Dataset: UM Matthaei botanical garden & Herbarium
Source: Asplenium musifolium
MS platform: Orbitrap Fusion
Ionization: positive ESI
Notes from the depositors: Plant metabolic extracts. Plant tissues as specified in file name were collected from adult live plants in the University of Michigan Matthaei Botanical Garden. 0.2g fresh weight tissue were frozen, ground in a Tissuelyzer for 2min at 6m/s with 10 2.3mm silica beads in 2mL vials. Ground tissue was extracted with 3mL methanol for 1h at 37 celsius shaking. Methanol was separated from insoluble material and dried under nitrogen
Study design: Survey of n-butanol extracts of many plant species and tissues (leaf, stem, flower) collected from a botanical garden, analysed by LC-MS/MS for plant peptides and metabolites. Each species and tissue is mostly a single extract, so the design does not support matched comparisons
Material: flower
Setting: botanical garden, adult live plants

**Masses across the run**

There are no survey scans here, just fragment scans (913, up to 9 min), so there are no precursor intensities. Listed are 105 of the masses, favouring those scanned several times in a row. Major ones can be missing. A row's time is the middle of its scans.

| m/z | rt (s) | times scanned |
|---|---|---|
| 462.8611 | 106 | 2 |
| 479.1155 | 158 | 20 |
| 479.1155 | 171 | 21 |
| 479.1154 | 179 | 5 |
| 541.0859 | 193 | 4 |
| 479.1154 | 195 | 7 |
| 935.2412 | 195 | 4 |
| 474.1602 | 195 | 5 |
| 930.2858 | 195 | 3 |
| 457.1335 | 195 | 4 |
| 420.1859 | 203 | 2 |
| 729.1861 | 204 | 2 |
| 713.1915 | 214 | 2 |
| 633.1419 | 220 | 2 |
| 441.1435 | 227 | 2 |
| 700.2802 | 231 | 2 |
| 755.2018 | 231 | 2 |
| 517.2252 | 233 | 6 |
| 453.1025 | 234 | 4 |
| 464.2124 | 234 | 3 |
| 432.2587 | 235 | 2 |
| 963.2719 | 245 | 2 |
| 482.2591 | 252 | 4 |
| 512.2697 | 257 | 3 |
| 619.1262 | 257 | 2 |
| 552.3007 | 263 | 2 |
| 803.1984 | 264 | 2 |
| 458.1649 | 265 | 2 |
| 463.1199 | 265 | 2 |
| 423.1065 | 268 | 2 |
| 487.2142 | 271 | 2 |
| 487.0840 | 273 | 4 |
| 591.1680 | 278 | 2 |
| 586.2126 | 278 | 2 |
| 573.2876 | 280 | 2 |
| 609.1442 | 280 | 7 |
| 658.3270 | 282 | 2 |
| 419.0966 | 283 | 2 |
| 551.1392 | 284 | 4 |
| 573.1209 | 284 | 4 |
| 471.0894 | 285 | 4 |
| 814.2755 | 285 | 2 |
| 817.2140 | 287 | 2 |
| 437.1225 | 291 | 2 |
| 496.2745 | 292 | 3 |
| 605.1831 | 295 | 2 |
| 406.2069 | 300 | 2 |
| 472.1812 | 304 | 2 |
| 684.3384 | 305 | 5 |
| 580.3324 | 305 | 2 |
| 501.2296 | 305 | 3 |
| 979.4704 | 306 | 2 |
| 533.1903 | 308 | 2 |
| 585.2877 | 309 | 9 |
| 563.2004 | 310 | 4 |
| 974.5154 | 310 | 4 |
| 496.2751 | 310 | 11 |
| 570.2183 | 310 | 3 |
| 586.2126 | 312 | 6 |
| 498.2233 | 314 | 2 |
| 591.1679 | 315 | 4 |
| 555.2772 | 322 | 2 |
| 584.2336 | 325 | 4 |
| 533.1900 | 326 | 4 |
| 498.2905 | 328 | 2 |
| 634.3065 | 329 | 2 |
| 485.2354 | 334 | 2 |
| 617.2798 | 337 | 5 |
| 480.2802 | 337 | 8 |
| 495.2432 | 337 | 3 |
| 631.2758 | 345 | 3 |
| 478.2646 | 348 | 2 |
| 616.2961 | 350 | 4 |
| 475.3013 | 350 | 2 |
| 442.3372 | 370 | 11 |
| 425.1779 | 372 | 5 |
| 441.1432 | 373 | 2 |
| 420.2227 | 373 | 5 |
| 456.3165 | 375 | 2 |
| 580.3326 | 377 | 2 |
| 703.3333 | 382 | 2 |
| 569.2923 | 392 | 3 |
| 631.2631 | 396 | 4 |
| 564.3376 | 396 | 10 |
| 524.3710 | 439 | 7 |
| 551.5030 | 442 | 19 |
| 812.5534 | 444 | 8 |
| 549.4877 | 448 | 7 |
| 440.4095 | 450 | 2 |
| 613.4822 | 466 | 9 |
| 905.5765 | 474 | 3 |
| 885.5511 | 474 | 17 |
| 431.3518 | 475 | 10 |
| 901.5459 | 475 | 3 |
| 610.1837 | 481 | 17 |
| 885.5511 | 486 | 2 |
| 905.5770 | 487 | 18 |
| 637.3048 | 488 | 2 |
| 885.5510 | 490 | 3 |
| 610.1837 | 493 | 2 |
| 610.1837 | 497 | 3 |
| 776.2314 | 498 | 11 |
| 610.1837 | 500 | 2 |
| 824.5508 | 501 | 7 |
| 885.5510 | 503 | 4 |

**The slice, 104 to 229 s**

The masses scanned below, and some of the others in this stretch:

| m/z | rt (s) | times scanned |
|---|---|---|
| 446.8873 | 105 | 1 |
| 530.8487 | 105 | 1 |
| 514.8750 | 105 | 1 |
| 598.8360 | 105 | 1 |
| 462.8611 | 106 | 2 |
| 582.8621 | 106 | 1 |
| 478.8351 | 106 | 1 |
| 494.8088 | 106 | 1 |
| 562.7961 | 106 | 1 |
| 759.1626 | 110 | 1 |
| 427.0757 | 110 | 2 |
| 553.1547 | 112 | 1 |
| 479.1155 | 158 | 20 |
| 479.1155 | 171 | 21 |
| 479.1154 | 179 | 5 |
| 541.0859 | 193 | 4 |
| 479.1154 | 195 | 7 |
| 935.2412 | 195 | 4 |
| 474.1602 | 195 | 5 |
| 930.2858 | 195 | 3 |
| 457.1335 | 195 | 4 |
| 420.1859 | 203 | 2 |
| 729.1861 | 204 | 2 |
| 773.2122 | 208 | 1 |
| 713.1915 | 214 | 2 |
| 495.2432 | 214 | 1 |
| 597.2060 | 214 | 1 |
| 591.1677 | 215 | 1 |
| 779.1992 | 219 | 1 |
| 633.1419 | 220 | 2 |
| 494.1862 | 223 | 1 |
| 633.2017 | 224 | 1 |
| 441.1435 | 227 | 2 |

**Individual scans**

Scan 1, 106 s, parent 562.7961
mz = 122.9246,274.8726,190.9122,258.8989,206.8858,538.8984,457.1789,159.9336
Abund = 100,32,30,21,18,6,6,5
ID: Reads as inorganic or metal-containing ion. Estimated probability 0.80.

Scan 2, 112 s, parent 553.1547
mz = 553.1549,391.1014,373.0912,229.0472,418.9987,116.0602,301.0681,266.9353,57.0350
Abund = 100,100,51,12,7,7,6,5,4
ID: Ion formula probably C25H29O14+. Estimated probability 0.65.
Peak formulas, by exact mass:
  553.1549 C25H29O14+ (precursor)
  391.1014 C19H19O9+
  373.0912 C19H17O8+

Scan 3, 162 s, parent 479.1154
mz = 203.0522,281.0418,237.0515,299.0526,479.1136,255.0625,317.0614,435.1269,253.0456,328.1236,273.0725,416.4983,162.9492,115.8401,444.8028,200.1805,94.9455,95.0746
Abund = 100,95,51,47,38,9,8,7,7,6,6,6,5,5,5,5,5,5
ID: Likely 15-Demethylplumieride, CC(O)C1=CC2(C=CC3C(C(=O)O)=COC(OC4OC(CO)C(O)C(O)C4O)C32)OC1=O or a close isomer (C20H24O12, [M+Na]+). Estimated probability 0.71.
Peak formulas, by exact mass:
  479.1136 C20H24NaO12+ (precursor)
  435.1269 C19H24NaO10+
  299.0526 C14H12NaO6+
  281.0418 C14H10NaO5+
  273.0725 C13H14NaO5+
  255.0625 C13H12NaO4+
  237.0515 C13H10NaO3+
  203.0522 C6H12NaO6+

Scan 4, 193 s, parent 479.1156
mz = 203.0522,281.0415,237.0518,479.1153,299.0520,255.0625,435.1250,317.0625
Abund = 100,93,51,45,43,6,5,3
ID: Likely 15-Demethylplumieride, CC(O)C1=CC2(C=CC3C(C(=O)O)=COC(OC4OC(CO)C(O)C(O)C4O)C32)OC1=O or a close isomer (C20H24O12, [M+Na]+). Estimated probability 0.72. Class: Prenol lipids.
Peak formulas, by exact mass:
  479.1153 C20H24NaO12+ (precursor)
  435.1250 C19H24NaO10+
  299.0520 C14H12NaO6+
  281.0415 C14H10NaO5+
  255.0625 C13H12NaO4+
  237.0518 C13H10NaO3+
  203.0522 C6H12NaO6+

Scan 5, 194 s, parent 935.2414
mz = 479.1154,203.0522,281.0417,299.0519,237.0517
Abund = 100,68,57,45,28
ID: Appears at about the same time as scan 4, and the two masses fit one molecule, C20H24O12, as [M+Na]+ there and [2M+Na]+ here. The ion is then C40H48NaO24+.
Peak formulas, by exact mass:
  299.0519 C14H12NaO6+
  281.0417 C14H10NaO5+
  237.0517 C13H10NaO3+
  203.0522 C6H12NaO6+

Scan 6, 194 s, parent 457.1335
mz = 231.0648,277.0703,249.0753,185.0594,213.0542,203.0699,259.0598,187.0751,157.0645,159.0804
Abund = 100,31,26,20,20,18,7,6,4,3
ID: Comes out with scan 4, and the two masses fit one molecule, C20H24O12, as [M+Na]+ there and [M+H]+ here. The ion is then C20H25O12+.
Peak formulas, by exact mass:
  277.0703 C14H13O6+
  259.0598 C14H11O5+
  249.0753 C13H13O5+
  231.0648 C13H11O4+
  213.0542 C13H9O3+
  203.0699 C12H11O3+
  187.0751 C12H11O2+
  185.0594 C12H9O2+
  157.0645 C11H9O+

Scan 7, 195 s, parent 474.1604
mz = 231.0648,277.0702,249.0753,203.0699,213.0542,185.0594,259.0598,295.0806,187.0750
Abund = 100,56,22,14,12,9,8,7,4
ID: Comes out with scan 4, and the two masses fit one molecule, C20H24O12, as [M+Na]+ there and [M+NH4]+ here. That would make the ion C20H28NO12+.
Peak formulas, by exact mass:
  295.0806 C14H15O7+
  277.0702 C14H13O6+
  259.0598 C14H11O5+
  249.0753 C13H13O5+
  231.0648 C13H11O4+
  213.0542 C13H9O3+
  203.0699 C12H11O3+
  187.0750 C12H11O2+
  185.0594 C12H9O2+

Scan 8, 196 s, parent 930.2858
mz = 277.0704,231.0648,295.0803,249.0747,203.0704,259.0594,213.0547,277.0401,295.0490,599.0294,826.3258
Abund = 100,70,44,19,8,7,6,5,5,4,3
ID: Tentatively 15-Demethylplumieride, CC(O)C1=CC2(C=CC3C(C(=O)O)=COC(OC4OC(CO)C(O)C(O)C4O)C32)OC1=O or a related isomer (C20H24O12, [2M+NH4]+). This ion alone may not settle the call. Estimated probability 0.66.
Peak formulas, by exact mass:
  295.0803 C14H15O7+
  277.0704 C14H13O6+
  259.0594 C14H11O5+
  231.0648 C13H11O4+
  213.0547 C13H9O3+
  203.0704 C12H11O3+

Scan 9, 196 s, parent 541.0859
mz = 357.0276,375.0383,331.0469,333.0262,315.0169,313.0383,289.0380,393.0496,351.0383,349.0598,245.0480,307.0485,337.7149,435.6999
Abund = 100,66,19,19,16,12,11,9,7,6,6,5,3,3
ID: Ranked ion formulas (unconfirmed): C19H25O16S+, score 0.12. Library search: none.

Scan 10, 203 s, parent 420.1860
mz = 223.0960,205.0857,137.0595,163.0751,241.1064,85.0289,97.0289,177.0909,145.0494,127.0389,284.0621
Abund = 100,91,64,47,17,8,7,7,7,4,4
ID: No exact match. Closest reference: Benzenepentanoic acid, beta-(hexopyranosyloxy)-, O=C(O)CC(CCc1ccccc1)OC1OC(CO)C(O)C(O)C1O ([M+NH4]+ 374.1809), shifted by +46.0055 (+CH2O2). So [M+NH4]+ of C18H26O10. The formula is firmer than the structure.
Peak formulas, by exact mass:
  241.1064 C12H17O5+
  223.0960 C12H15O4+
  205.0857 C12H13O3+
  177.0909 C11H13O2+
  163.0751 C10H11O2+
  137.0595 C8H9O2+
  127.0389 C6H7O3+
  97.0289 C5H5O2+
  85.0289 C4H5O2+

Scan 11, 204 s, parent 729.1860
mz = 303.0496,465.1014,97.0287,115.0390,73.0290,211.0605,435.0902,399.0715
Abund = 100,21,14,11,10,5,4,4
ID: C31H37O20+; most likely C31H36O20 as [M+H]+. No structure assigned. Estimated probability 0.98.
Peak formulas, by exact mass:
  465.1014 C21H21O12+
  303.0496 C15H11O7+
  211.0605 C10H11O5+
  115.0390 C5H7O3+
  97.0287 C5H5O2+
  73.0290 C3H5O2+
Candidates for C31H36O20 [M+H]+, with the chance of each:
  O=c1c(OC2OCC(O)C(O)C2OC2OCC(O)C(O)C2O)c(-c2ccc(O)c(O)c2)oc2cc(OC3OC(CO)C(O)C(O)C3O)cc(O)c12 (in silico) 0.14
  Primflaside, O=c1c(OC2OC(CO)C(OC3OC(CO)C(O)C3OC3OCC(O)C(O)C3O)C(O)C2O)c(-c2ccc(O)c(O)c2)oc2cc(O)cc(O)c12 0.06
  O=c1c(OC2OCC(O)C(O)C2O)c(-c2ccc(O)c(O)c2)oc2cc(OC3OC(CO)C(O)C(O)C3OC3OCC(O)C(O)C3O)cc(O)c12 0.05
  O=c1c(OC2OC(CO)C(O)C2OC2OC(CO)C(O)C(O)C2OC2OCC(O)C(O)C2O)c(-c2ccc(O)c(O)c2)oc2cc(O)cc(O)c12 (in silico) 0.03
  other 0.72

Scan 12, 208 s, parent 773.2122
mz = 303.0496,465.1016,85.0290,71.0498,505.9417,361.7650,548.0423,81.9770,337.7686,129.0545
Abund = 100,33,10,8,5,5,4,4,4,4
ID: C33H41O21+; most likely C33H40O21 as [M+H]+. No structure assigned. Estimated probability 0.99.
Peak formulas, by exact mass:
  465.1016 C21H21O12+
  303.0496 C15H11O7+
  85.0290 C4H5O2+
  71.0498 C4H7O+
Candidates for C33H40O21 [M+H]+, with the chance of each:
  CC1OC(OC2C(Oc3c(-c4ccc(O)c(O)c4)oc4cc(OC5OC(CO)C(O)C(O)C5O)cc(O)c4c3=O)OC(CO)C(O)C2O)C(O)C(O)C1O 0.08
  CC1OC(OCC2OC(Oc3c(-c4ccc(O)cc4)oc4cc(O)c(OC5OC(CO)C(O)C(O)C5O)c(O)c4c3=O)C(O)C(O)C2O)C(O)C(O)C1O 0.04
  CC1OC(OCC2OC(Oc3cc(O)c4c(=O)c(OC5OC(CO)C(O)C(O)C5O)c(-c5ccc(O)c(O)c5)oc4c3)C(O)C(O)C2O)C(O)C(O)C1O 0.03
  other 0.85

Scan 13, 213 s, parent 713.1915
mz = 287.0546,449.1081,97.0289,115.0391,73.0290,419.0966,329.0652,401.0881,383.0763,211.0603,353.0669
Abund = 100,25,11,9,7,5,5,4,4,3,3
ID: Level 3: related to the [M+H]+ ion of Camelliaside B, CC1OC(OCC2OC(Oc3c(-c4ccc(O)cc4)oc4cc(O)cc(O)c4c3=O)C(OC3OCC(O)C(O)C3O)C(O)C2O)C(O)C(O)C1O, with -CH2 (-14.0157 Da). Ion C31H37O19+, neutral C31H36O19. Likely change: one CH2 fewer (demethylated form or lower homolog). The link is tentative.
Peak formulas, by exact mass:
  449.1081 C21H21O11+
  419.0966 C20H19O10+
  287.0546 C15H11O6+
  211.0603 C10H11O5+
  115.0391 C5H7O3+
  97.0289 C5H5O2+
  73.0290 C3H5O2+

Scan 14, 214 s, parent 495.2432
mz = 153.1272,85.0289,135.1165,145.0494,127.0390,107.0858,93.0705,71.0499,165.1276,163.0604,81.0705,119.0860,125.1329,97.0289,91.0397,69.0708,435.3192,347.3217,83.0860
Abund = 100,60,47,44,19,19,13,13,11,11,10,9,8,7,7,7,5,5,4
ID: C22H39O12+; most likely C22H38O12 as [M+H]+. No structure assigned. Estimated probability 0.71.
Peak formulas, by exact mass:
  165.1276 C11H17O+
  163.0604 C6H11O5+
  153.1272 C10H17O+
  145.0494 C6H9O4+
  135.1165 C10H15+
  127.0390 C6H7O3+
  125.1329 C9H17+
  119.0860 C9H11+
  107.0858 C8H11+
  97.0289 C5H5O2+
  93.0705 C7H9+
  91.0397 C3H7O3+
  85.0289 C4H5O2+
  81.0705 C6H9+
  71.0499 C4H7O+
  69.0708 C5H9+

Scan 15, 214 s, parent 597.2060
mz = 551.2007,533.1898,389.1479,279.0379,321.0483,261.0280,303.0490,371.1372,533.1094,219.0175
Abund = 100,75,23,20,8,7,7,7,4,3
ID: Precursor loses CH2O2 to 551.2007, CH2O2 + H2O to 533.1898. Ranked ion formulas (unconfirmed): C28H34N2NaO11+, score 0.30. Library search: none.

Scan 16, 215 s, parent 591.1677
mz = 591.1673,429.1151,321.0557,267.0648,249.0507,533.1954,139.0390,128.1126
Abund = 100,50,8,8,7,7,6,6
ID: Tentatively O=C(OCc1ccccc1)c1c(OC2OC(CO)C(O)C(O)C2O)cccc1OC1OC(CO)C(O)C(O)C1O or a related isomer (C26H32O14, [M+Na]+). Estimated probability 0.51.
Peak formulas, by exact mass:
  591.1673 C26H32NaO14+ (precursor)
  429.1151 C20H22NaO9+
  267.0648 C16H11O4+
  139.0390 C7H7O3+
Candidates for C26H32O14 [M+Na]+, with the chance of each:
  O=C(OCc1ccccc1)c1c(OC2OC(CO)C(O)C(O)C2O)cccc1OC1OC(CO)C(O)C(O)C1O 0.12
  O=C(OCc1ccccc1)c1cccc(OC2OC(CO)C(O)C(O)C2O)c1OC1OC(CO)C(O)C(O)C1O 0.11
  other 0.77

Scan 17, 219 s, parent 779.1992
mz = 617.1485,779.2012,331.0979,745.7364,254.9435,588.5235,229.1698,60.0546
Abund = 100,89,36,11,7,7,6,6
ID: Tentatively CC1OC(Oc2cc(O)c3c(=O)c(OC4OC(CO)C(O)C(O)C4O)c(-c4ccc(O)cc4)oc3c2)C(O)C(O)C1OC1OC(CO)C(O)C(O)C1O or a related isomer (C33H40O20, [M+Na]+). Estimated probability 0.51.
Peak formulas, by exact mass:
  779.2012 C33H40NaO20+ (precursor)
  617.1485 C27H30NaO15+
  331.0979 C21H15O4+
Candidates for C33H40O20 [M+Na]+, with the chance of each:
  CC1OC(Oc2cc(O)c3c(=O)c(OC4OC(CO)C(O)C(O)C4O)c(-c4ccc(O)cc4)oc3c2)C(O)C(O)C1OC1OC(CO)C(O)C(O)C1O 0.09
  O=c1c(OC2OC(CCC3OC(O)C(O)C(O)C3O)C(O)C(O)C2OC2OC(CO)C(O)C(O)C2O)c(-c2ccc(O)cc2)oc2cc(O)cc(O)c12 0.08
  CC1OC(C(O)C2OC(Oc3c(-c4ccc(O)cc4)oc4cc(O)cc(O)c4c3=O)C(O)C(O)C2OC2OC(CO)C(O)C(O)C2O)C(O)C(O)C1O 0.05
  CC1OC(Oc2cc(O)c3c(=O)c(OC4OC(CO)C(O)C(O)C4O)c(-c4ccc(O)cc4)oc3c2)C(OC2OC(CO)C(O)C(O)C2O)C(O)C1O (in silico) 0.04
  other 0.74

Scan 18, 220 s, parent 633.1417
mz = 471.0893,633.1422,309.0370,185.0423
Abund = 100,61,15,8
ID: Likely kaempferol 3,7-di-O-glucoside, O=c1c(OC2OC(CO)C(O)C(O)C2O)c(-c2ccc(O)cc2)oc2cc(OC3OC(CO)C(O)C(O)C3O)cc(O)c12 or a close isomer (C27H30O16, [M+Na]+). Estimated probability 0.76.
Peak formulas, by exact mass:
  633.1422 C27H30NaO16+ (precursor)
  471.0893 C21H20NaO11+
  309.0370 C15H10NaO6+
  185.0423 C6H10NaO5+
Candidates for C27H30O16 [M+Na]+, with the chance of each:
  kaempferol 3,7-di-O-glucoside, O=c1c(OC2OC(CO)C(O)C(O)C2O)c(-c2ccc(O)cc2)oc2cc(OC3OC(CO)C(O)C(O)C3O)cc(O)c12 0.16
  Cyanidin-3,5-di-O-glucoside, [O-]c1cc(-c2[o+]c3cc(O)cc(OC4OC(CO)C(O)C(O)C4O)c3cc2OC2OC(CO)C(O)C(O)C2O)ccc1O 0.10
  other 0.74

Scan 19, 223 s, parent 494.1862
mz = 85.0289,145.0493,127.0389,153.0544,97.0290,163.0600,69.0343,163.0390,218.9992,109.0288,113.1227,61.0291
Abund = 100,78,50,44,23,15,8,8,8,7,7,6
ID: C20H32NO13+; most likely C20H28O13 as [M+NH4]+. No structure assigned. Estimated probability 0.99.
Peak formulas, by exact mass:
  163.0600 C6H11O5+
  163.0390 C9H7O3+
  153.0544 C8H9O3+
  145.0493 C6H9O4+
  127.0389 C6H7O3+
  109.0288 C6H5O2+
  97.0290 C5H5O2+
  85.0289 C4H5O2+
  69.0343 C4H5O+
  61.0291 C2H5O2+
Candidates for C20H28O13 [M+NH4]+, with the chance of each:
  COC(=O)c1ccc(OC2OC(CO)C(O)C(O)C2OC2OC(CO)C(O)C(O)C2O)cc1 0.09
  COC(=O)c1ccc(OC2OC(CO)C(OC3OC(CO)C(O)C(O)C3O)C(O)C2O)cc1 0.07
  COC(=O)c1ccccc1OC1OC(COC2OC(CO)C(O)C(O)C2O)C(O)C(O)C1O (in silico) 0.07
  COC(=O)c1ccccc1OC1OC(CO)C(O)C(O)C1OC1OC(CO)C(O)C(O)C1O 0.04
  COC(=O)c1ccccc1OC1OC(CO)C(OC2OC(CO)C(O)C(O)C2O)C(O)C1O 0.03
  other 0.70

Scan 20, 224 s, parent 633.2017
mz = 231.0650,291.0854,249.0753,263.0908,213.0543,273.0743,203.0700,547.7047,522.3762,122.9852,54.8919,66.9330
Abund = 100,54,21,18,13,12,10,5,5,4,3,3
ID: Ion formula probably C27H37O17+. Estimated probability 0.75.
Peak formulas, by exact mass:
  291.0854 C15H15O6+
  263.0908 C14H15O5+
  249.0753 C13H13O5+
  231.0650 C13H11O4+
  213.0543 C13H9O3+
  203.0700 C12H11O3+

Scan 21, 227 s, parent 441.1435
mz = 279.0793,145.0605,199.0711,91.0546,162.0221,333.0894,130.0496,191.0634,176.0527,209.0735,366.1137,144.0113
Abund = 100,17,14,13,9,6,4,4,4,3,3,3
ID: Small ions: 145.0605 C5H9N2O3+, 91.0546 C7H7+. Ranked ion formulas (unconfirmed): C18H25N4O7S+, score 0.17. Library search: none.

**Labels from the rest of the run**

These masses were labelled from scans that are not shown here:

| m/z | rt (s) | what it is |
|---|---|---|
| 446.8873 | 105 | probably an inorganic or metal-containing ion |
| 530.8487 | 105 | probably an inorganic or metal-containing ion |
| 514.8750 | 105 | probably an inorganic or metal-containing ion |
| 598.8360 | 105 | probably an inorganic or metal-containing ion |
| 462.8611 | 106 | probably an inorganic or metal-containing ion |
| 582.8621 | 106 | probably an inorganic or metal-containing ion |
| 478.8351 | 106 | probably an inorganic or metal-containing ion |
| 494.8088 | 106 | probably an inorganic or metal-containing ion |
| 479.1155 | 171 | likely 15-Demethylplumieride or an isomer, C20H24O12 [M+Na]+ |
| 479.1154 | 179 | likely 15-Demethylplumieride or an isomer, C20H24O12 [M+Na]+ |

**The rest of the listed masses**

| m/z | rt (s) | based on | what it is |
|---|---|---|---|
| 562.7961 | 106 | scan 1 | probably an inorganic or metal-containing ion |
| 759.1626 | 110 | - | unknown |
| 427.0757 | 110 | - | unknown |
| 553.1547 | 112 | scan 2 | tentatively C25H29O14+ |
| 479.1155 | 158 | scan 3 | likely 15-Demethylplumieride or an isomer, C20H24O12 [M+Na]+ |
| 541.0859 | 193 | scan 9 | unknown |
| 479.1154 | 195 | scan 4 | likely 15-Demethylplumieride or an isomer, C20H24O12 [M+Na]+ |
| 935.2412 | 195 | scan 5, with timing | probably [2M+Na]+ of the molecule that gives 479.1154 (likely 15-Demethylplumieride or an isomer) |
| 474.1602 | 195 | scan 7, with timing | probably [M+NH4]+ of the molecule that gives 479.1154 (likely 15-Demethylplumieride or an isomer) |
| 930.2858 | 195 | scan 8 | tentatively 15-Demethylplumieride or an isomer, C20H24O12 [2M+NH4]+ |
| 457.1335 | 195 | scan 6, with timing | probably [M+H]+ of the molecule that gives 479.1154 (likely 15-Demethylplumieride or an isomer) |
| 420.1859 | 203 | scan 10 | probably C18H26O10 [M+NH4]+ |
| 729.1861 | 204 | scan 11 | probably C31H36O20 [M+H]+ |
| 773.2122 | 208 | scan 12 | probably C33H40O21 [M+H]+ |
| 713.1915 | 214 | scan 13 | probably C31H36O19 [M+H]+ |
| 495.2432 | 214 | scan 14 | probably C22H38O12 [M+H]+ |
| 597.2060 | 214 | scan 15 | unknown |
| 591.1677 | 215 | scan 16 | tentatively O=C(OCc1ccccc1)c1c(OC2OC(CO)C(O)C(O)C2O)cccc1OC1OC(CO)C(O)C(O)C1O or an isomer, C26H32O14 [M+Na]+ |
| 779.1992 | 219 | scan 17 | tentatively CC1OC(Oc2cc(O)c3c(=O)c(OC4OC(CO)C(O)C(O)C4O)c(-c4ccc(O)cc4)oc3c2)C(O)C(O)C1OC1OC(CO)C(O)C(O)C1O or an isomer, C33H40O20 [M+Na]+ |
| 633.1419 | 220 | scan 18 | likely kaempferol 3,7-di-O-glucoside or an isomer, C27H30O16 [M+Na]+ |
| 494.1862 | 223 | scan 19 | probably C20H28O13 [M+NH4]+ |
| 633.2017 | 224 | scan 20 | tentatively C27H37O17+ |
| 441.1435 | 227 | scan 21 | unknown |

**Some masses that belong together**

- At 195 s, 4 masses probably come from one molecule, likely 15-Demethylplumieride or an isomer (C20H24O12): 479.1154 [M+Na]+, 457.1335 [M+H]+, 474.1602 [M+NH4]+ and 935.2412 [2M+Na]+.